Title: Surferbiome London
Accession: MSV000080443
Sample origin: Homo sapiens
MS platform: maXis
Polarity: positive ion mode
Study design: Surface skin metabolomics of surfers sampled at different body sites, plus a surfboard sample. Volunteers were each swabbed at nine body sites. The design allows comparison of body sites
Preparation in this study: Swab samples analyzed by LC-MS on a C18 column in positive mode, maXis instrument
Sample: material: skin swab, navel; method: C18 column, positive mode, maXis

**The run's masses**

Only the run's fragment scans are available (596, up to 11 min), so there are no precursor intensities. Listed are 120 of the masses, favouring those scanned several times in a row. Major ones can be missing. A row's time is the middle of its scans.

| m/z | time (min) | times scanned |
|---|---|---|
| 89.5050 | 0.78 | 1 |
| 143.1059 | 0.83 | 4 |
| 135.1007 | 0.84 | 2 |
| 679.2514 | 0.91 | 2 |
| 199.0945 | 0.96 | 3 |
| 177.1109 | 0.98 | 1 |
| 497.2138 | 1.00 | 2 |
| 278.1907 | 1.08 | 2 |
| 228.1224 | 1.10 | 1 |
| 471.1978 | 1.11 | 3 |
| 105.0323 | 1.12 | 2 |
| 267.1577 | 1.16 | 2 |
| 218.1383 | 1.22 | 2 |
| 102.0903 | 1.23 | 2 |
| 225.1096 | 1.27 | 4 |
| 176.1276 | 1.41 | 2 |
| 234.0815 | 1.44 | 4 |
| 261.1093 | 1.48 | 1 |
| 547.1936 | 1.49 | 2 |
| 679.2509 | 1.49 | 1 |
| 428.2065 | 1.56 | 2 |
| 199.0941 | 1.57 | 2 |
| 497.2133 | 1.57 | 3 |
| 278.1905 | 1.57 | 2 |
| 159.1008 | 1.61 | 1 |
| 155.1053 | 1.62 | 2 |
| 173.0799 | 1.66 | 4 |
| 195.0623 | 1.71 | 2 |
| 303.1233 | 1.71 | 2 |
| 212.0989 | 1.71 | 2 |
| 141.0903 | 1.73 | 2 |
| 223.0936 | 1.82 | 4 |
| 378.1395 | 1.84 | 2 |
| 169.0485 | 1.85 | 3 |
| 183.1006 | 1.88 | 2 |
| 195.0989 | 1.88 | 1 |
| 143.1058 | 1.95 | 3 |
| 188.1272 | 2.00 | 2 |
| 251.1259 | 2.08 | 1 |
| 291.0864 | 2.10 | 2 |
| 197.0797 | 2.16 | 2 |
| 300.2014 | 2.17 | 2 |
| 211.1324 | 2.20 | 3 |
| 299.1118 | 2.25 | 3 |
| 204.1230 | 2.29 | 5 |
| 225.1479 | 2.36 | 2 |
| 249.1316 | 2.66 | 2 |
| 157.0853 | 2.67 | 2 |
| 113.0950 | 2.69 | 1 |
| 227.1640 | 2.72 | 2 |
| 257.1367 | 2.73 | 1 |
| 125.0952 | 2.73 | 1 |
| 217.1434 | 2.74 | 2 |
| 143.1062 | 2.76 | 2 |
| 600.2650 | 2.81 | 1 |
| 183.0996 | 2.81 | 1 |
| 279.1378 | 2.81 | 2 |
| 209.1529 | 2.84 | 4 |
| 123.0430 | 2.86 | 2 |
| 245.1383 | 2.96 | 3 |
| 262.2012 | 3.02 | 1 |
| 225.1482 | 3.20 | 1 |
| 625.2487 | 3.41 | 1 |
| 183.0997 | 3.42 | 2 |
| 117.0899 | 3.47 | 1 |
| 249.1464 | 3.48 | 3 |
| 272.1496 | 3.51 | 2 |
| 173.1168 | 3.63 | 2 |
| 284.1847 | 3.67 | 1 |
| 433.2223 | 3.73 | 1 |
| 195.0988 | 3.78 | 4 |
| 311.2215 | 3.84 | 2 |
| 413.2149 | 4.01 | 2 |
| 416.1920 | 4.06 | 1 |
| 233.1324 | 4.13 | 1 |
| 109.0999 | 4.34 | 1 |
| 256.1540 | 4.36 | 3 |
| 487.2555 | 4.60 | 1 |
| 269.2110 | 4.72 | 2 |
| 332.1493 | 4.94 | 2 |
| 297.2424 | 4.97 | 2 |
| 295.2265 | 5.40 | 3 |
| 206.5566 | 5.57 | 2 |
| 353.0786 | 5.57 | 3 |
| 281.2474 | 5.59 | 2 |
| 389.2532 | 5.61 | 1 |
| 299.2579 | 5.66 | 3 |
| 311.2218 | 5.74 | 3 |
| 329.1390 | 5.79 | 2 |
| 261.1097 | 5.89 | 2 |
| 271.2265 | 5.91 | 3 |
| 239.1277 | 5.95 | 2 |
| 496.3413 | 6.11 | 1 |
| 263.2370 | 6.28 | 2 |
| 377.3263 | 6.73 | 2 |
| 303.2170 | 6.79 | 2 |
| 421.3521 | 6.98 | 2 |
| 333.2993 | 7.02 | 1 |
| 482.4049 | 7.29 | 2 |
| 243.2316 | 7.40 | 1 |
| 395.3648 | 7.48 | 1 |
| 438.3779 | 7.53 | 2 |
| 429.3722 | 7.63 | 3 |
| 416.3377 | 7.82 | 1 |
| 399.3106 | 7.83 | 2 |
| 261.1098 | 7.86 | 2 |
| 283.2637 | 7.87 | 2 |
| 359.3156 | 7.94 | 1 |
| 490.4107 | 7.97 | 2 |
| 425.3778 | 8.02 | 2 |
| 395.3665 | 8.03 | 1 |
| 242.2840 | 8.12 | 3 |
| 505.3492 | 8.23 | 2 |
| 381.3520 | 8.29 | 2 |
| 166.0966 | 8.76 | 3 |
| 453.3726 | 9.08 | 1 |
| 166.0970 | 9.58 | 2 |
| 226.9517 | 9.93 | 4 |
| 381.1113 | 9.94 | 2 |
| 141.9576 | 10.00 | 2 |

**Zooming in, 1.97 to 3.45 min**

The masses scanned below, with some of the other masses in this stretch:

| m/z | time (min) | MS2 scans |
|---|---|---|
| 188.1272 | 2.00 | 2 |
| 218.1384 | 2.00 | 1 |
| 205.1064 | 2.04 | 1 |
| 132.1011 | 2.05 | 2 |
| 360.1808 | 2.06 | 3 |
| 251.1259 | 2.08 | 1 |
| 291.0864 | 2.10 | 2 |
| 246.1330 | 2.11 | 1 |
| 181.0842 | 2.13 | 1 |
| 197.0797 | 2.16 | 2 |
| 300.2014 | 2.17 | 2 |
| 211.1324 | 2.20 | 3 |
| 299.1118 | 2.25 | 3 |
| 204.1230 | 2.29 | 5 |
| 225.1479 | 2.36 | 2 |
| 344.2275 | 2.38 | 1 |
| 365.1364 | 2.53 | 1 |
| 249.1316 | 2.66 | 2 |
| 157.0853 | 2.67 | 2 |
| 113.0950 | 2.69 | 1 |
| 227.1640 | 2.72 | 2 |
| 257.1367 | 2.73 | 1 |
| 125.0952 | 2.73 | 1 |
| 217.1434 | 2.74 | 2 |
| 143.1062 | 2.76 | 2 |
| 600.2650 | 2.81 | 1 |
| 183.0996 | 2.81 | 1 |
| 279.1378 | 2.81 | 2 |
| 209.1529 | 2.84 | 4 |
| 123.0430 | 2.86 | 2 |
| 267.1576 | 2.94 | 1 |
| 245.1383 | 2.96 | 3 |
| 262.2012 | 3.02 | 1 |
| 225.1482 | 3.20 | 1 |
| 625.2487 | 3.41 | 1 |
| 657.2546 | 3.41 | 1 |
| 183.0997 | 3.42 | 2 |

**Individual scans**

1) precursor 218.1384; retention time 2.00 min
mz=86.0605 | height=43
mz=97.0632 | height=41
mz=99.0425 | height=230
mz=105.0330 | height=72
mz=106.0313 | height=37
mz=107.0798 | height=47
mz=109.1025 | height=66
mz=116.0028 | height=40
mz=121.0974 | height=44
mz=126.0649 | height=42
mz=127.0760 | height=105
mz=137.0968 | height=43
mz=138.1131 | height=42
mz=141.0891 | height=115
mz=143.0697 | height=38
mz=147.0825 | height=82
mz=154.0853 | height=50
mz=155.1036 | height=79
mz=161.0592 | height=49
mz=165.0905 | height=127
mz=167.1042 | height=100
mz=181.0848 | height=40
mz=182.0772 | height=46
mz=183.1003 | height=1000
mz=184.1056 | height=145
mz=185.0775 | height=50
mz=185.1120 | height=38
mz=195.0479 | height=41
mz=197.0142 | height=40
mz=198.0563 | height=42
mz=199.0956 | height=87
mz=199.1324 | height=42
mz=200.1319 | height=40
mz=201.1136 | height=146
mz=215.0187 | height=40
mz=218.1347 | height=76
Likely formula C10H16O4 ([M+NH4]+, ion C10H20NO4+). This scan alone may not settle the call. Estimated probability 0.92.
Peak formulas, by exact mass: 183.1003 C10H15O3+ (loss of H2O + NH3) | 165.0905 C10H13O2+ (loss of 2 H2O + NH3) | 154.0853 C8H12NO2+ | 105.0330 C7H5O+
Chance of each structure for C10H16O4 [M+NH4]+: 6,9-dioxo-decanoic acid, CC(=O)CCC(=O)CCCCC(=O)O 0.16 | not listed 0.84

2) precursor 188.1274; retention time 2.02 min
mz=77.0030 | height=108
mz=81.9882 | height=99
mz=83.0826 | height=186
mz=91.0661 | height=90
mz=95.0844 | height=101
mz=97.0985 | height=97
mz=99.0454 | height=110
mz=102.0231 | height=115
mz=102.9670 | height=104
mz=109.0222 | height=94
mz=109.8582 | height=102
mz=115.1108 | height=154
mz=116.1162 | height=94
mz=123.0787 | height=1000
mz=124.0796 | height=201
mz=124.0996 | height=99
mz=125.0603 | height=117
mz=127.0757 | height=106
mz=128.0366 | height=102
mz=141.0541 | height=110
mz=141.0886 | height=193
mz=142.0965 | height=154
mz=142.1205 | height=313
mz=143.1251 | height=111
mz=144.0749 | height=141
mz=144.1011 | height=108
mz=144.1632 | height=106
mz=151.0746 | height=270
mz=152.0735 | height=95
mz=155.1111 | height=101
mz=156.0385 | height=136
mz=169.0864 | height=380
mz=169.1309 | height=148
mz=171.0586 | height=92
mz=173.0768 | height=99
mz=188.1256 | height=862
Neutral losses: CH2O2 to 142.1205. Small ions: 142.0965 C6H12N3O+, 127.0757 C7H11O2+, 95.0844 C7H11+.

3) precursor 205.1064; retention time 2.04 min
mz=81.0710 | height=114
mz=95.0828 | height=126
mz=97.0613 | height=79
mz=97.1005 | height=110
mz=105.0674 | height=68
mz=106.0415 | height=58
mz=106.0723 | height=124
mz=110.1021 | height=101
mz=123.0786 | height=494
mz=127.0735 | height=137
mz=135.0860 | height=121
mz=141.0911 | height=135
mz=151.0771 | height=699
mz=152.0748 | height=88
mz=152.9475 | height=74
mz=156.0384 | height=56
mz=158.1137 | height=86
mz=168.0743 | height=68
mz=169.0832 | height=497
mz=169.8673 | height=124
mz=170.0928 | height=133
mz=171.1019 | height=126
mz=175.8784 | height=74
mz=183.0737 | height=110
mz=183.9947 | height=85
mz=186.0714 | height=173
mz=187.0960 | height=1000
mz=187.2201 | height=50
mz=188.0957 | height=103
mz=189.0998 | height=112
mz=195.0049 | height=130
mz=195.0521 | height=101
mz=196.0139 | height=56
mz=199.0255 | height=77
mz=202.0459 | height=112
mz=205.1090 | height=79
Ion formula probably C9H17O5+.

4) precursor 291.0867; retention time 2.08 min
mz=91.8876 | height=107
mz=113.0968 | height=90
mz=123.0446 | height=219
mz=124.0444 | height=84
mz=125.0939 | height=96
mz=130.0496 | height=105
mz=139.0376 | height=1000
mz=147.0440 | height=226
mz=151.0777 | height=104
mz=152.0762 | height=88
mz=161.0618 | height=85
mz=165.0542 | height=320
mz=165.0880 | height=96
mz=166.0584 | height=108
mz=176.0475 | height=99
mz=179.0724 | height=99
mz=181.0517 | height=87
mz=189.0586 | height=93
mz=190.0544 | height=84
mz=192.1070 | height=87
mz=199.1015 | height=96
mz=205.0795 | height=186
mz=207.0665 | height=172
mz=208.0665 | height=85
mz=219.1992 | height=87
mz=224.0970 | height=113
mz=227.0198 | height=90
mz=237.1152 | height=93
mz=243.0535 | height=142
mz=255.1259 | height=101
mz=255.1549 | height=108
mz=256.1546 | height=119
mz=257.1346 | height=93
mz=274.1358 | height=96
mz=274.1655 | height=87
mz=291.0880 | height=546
Small ions: 130.0496 C5H8NO3+. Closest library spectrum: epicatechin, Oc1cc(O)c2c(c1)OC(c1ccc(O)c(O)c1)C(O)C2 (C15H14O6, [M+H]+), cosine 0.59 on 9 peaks; too weak to name it.

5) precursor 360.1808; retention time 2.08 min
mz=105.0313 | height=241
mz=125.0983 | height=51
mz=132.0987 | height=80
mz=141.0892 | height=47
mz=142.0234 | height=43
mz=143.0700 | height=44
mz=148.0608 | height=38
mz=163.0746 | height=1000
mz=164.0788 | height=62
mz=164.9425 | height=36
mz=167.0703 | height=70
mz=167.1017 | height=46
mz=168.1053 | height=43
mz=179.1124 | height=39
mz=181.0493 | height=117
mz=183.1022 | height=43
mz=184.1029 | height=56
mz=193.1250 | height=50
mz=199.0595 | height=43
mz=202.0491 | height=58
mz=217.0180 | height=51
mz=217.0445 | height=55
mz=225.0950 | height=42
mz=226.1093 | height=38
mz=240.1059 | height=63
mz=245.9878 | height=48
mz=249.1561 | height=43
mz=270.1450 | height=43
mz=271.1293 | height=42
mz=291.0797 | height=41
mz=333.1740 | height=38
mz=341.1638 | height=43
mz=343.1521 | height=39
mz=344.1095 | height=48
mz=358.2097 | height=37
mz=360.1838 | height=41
Ion formula probably C20H26NO5+. Estimated probability 0.84.
Peak formulas, by exact mass: 202.0491 C11H8NO3+ | 199.0595 C9H11O5+ | 181.0493 C9H9O4+ | 167.0703 C9H11O3+ | 163.0746 C10H11O2+ | 143.0700 C7H11O3+

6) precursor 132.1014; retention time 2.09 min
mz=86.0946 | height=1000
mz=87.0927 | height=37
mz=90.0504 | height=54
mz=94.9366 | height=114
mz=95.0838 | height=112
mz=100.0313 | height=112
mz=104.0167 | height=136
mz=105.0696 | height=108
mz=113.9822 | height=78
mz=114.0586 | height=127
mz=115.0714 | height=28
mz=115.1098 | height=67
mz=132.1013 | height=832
The ion is C6H14NO2+. This scan alone may not settle the call.

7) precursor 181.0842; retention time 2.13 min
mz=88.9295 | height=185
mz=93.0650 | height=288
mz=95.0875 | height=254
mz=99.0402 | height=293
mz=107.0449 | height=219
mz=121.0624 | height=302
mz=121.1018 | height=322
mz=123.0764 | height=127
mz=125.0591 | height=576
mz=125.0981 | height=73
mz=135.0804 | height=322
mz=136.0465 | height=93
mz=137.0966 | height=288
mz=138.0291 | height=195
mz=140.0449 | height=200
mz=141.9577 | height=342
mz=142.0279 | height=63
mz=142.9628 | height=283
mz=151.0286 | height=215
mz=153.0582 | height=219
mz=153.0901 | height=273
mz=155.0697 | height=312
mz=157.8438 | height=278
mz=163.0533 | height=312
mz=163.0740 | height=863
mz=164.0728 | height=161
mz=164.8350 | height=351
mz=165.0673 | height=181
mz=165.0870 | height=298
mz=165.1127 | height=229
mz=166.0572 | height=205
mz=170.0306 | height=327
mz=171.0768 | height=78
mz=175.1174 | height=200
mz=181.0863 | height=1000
Neutral losses: C2H4O2 to 121.0624. Small ions: 135.0804 C9H11O+.

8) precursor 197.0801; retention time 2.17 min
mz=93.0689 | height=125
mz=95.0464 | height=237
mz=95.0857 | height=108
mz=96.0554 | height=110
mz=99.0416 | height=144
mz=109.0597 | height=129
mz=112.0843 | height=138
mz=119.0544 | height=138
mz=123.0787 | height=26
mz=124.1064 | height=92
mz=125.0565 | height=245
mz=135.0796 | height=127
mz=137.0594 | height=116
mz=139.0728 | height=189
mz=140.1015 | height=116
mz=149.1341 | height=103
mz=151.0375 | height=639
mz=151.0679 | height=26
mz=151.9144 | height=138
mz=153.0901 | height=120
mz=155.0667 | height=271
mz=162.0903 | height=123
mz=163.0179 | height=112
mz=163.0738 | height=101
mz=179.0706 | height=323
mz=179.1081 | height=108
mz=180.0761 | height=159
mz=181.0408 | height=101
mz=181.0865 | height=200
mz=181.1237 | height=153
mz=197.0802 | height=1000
The ion is C10H13O4+. This scan alone may not settle the call.

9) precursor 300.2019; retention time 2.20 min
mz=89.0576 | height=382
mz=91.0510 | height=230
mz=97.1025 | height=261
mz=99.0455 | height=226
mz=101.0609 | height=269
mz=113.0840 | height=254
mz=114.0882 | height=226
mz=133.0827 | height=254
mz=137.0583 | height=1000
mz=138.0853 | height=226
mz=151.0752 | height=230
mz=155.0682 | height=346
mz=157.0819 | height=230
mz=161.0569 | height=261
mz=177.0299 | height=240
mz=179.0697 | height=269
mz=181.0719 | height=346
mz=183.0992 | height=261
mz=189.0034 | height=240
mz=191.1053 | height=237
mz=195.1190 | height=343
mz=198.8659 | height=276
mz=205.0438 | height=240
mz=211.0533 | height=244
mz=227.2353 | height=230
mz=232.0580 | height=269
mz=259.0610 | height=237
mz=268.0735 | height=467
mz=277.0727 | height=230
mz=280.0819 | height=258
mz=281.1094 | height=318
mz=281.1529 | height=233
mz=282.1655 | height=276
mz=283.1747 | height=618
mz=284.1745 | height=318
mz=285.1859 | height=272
The ion is C12H30NO7+. This scan alone may not settle the call. Much of the strong signal is not assigned to this ion.

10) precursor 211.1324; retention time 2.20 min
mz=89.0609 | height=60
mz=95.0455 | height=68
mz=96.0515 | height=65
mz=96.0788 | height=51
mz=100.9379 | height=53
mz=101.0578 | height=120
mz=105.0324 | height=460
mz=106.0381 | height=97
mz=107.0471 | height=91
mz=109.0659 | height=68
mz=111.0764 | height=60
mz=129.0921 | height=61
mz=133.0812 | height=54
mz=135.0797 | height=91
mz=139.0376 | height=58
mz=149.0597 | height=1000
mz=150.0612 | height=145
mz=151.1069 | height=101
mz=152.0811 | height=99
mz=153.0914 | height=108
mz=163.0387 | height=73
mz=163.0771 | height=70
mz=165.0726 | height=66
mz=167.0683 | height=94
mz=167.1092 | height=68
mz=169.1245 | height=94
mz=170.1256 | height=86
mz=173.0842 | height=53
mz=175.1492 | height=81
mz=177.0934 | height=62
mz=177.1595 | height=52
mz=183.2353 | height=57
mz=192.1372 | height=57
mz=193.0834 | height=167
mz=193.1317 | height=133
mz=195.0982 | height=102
Ion formula probably C12H19O3+. Estimated probability 0.62.
Peak formulas, by exact mass: 153.0914 C9H13O2+ (loss of C3H6O) | 149.0597 C9H9O2+ | 139.0376 C7H7O3+ (loss of C5H12) | 135.0797 C9H11O+ (loss of C3H8O2) | 105.0324 C7H5O+

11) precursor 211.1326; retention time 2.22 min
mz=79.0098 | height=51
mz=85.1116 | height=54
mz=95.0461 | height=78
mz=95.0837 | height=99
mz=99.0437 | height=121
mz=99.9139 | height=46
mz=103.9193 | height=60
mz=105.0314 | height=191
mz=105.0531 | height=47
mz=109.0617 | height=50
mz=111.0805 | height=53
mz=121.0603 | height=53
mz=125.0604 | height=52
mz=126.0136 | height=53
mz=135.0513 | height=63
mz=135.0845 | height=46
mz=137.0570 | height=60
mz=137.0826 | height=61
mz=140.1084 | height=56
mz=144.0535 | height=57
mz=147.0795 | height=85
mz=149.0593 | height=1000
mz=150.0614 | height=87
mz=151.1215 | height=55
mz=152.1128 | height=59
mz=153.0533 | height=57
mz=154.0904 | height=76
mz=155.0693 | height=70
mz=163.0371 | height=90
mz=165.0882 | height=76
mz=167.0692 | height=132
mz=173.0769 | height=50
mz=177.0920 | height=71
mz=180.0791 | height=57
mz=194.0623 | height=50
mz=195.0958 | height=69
Ion formula probably C12H19O3+. Estimated probability 0.89.
Peak formulas, by exact mass: 167.0692 C9H11O3+ (loss of C3H8) | 155.0693 C8H11O3+ (loss of C4H8) | 153.0533 C8H9O3+ (loss of C4H10) | 149.0593 C9H9O2+ | 147.0795 C10H11O+ | 111.0805 C7H11O+ | 99.0437 C5H7O2+
Chance of each structure for C12H18O3 [M+H]+: para-Anisaldehyde diethyl acetal, CCOC(OCC)c1ccc(OC)cc1 0.11 | not listed 0.89

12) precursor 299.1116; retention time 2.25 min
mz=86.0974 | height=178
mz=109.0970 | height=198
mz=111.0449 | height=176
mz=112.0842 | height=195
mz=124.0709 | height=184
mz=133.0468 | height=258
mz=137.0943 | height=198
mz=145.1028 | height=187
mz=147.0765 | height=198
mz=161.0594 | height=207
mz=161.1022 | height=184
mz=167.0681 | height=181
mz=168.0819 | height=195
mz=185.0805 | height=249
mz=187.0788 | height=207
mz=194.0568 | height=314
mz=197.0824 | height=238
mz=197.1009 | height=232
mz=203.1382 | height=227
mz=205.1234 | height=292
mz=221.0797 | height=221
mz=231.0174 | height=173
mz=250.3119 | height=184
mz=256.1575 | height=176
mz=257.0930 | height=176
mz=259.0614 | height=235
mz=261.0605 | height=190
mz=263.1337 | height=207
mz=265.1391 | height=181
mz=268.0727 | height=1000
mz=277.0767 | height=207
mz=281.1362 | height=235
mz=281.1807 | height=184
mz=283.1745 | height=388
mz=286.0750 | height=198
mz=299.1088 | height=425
Neutral losses: HCl to 263.1337, C5H8O4 to 167.0681.

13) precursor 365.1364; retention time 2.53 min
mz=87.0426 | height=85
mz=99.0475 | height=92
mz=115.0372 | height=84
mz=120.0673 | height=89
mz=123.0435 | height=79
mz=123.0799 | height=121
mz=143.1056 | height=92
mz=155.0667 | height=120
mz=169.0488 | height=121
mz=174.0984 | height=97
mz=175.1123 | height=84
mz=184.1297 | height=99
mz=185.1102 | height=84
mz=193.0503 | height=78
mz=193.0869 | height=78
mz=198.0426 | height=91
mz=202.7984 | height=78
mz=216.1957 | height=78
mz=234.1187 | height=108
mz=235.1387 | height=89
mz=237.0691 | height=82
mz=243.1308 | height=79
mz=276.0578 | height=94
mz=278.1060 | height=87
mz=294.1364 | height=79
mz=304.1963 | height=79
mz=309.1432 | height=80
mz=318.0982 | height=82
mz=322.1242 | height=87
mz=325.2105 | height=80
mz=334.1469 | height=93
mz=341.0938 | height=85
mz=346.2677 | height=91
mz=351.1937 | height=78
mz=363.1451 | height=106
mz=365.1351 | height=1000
Ion formula probably C20H22NaO5+. Another ion of the same compound would help confirm this.

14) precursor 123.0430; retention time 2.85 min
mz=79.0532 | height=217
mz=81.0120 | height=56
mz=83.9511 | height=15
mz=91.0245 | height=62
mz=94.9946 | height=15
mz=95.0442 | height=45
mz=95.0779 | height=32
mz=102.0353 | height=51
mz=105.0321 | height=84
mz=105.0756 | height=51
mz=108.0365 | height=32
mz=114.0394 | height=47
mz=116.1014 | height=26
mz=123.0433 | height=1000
Neutral losses: H2O to 105.0321, CO2 to 79.0532. Small ions: 79.0532 C6H7+.

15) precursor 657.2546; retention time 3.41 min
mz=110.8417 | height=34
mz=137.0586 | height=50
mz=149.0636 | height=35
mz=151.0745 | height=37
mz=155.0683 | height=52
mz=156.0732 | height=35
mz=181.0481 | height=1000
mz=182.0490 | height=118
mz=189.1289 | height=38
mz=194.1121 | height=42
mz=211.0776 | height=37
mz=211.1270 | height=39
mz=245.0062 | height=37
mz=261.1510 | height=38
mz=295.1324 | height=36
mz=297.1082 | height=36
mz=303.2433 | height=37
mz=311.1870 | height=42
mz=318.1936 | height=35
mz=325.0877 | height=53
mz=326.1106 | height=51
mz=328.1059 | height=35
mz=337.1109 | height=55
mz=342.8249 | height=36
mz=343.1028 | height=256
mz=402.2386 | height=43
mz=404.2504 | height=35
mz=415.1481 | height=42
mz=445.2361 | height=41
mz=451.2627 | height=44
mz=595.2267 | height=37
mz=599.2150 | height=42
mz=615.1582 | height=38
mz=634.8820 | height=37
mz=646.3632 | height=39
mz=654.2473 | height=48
Ion formula probably C34H41O13+. Estimated probability 0.58.
Peak formulas, by exact mass: 445.2361 C29H33O4+ | 343.1028 C15H19O9+ | 337.1109 C13H21O10+ | 181.0481 C9H9O4+ | 137.0586 C8H9O2+

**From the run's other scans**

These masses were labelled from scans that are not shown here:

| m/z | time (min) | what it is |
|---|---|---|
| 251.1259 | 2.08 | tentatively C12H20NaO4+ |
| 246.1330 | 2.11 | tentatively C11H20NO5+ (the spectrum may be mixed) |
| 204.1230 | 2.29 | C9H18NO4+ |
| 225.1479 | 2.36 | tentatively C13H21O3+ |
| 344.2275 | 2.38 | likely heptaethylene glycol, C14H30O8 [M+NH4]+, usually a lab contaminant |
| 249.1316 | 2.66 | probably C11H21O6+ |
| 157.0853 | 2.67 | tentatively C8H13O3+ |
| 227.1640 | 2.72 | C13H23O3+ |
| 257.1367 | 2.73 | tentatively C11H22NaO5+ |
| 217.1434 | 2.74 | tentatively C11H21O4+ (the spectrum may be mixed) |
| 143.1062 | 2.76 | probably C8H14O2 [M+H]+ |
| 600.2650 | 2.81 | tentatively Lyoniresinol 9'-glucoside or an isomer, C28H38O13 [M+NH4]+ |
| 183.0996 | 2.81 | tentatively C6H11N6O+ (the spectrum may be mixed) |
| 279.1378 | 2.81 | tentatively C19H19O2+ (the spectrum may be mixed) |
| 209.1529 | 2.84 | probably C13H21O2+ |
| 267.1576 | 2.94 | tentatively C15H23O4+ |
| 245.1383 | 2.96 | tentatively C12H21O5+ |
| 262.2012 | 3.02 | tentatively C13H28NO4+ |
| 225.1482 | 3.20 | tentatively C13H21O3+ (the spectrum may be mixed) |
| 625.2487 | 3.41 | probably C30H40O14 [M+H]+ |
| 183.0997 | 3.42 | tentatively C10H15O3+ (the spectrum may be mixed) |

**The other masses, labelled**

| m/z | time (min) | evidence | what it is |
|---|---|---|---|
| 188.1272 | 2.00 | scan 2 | unknown |
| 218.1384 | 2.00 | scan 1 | probably C10H16O4 [M+NH4]+ |
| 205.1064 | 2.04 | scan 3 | tentatively C9H17O5+ |
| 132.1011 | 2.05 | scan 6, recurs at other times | probably C6H14NO2+ (perhaps background, or a peak's tail) |
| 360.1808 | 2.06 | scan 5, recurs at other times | tentatively C20H26NO5+ (perhaps background, or a peak's tail) |
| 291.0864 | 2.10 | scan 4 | unknown |
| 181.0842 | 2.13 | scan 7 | unknown |
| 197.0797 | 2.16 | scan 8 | probably C10H13O4+ |
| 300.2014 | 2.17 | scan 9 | probably C12H30NO7+ (the spectrum may be mixed) |
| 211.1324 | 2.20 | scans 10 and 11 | tentatively C12H19O3+ |
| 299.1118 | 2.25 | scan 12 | unknown |
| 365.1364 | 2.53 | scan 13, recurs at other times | tentatively C20H22NaO5+ (perhaps background, or a peak's tail) |
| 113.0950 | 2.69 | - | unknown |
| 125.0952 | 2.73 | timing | probably [M+H-H2O]+ of the molecule that gives 143.1062 (C8H14O2) |
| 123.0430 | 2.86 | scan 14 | unknown |
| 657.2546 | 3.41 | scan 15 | tentatively C34H41O13+ |

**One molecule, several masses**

- At 2.76 min, 2 masses probably come from one molecule, C8H14O2: 143.1062 [M+H]+ and 125.0952 [M+H-H2O]+.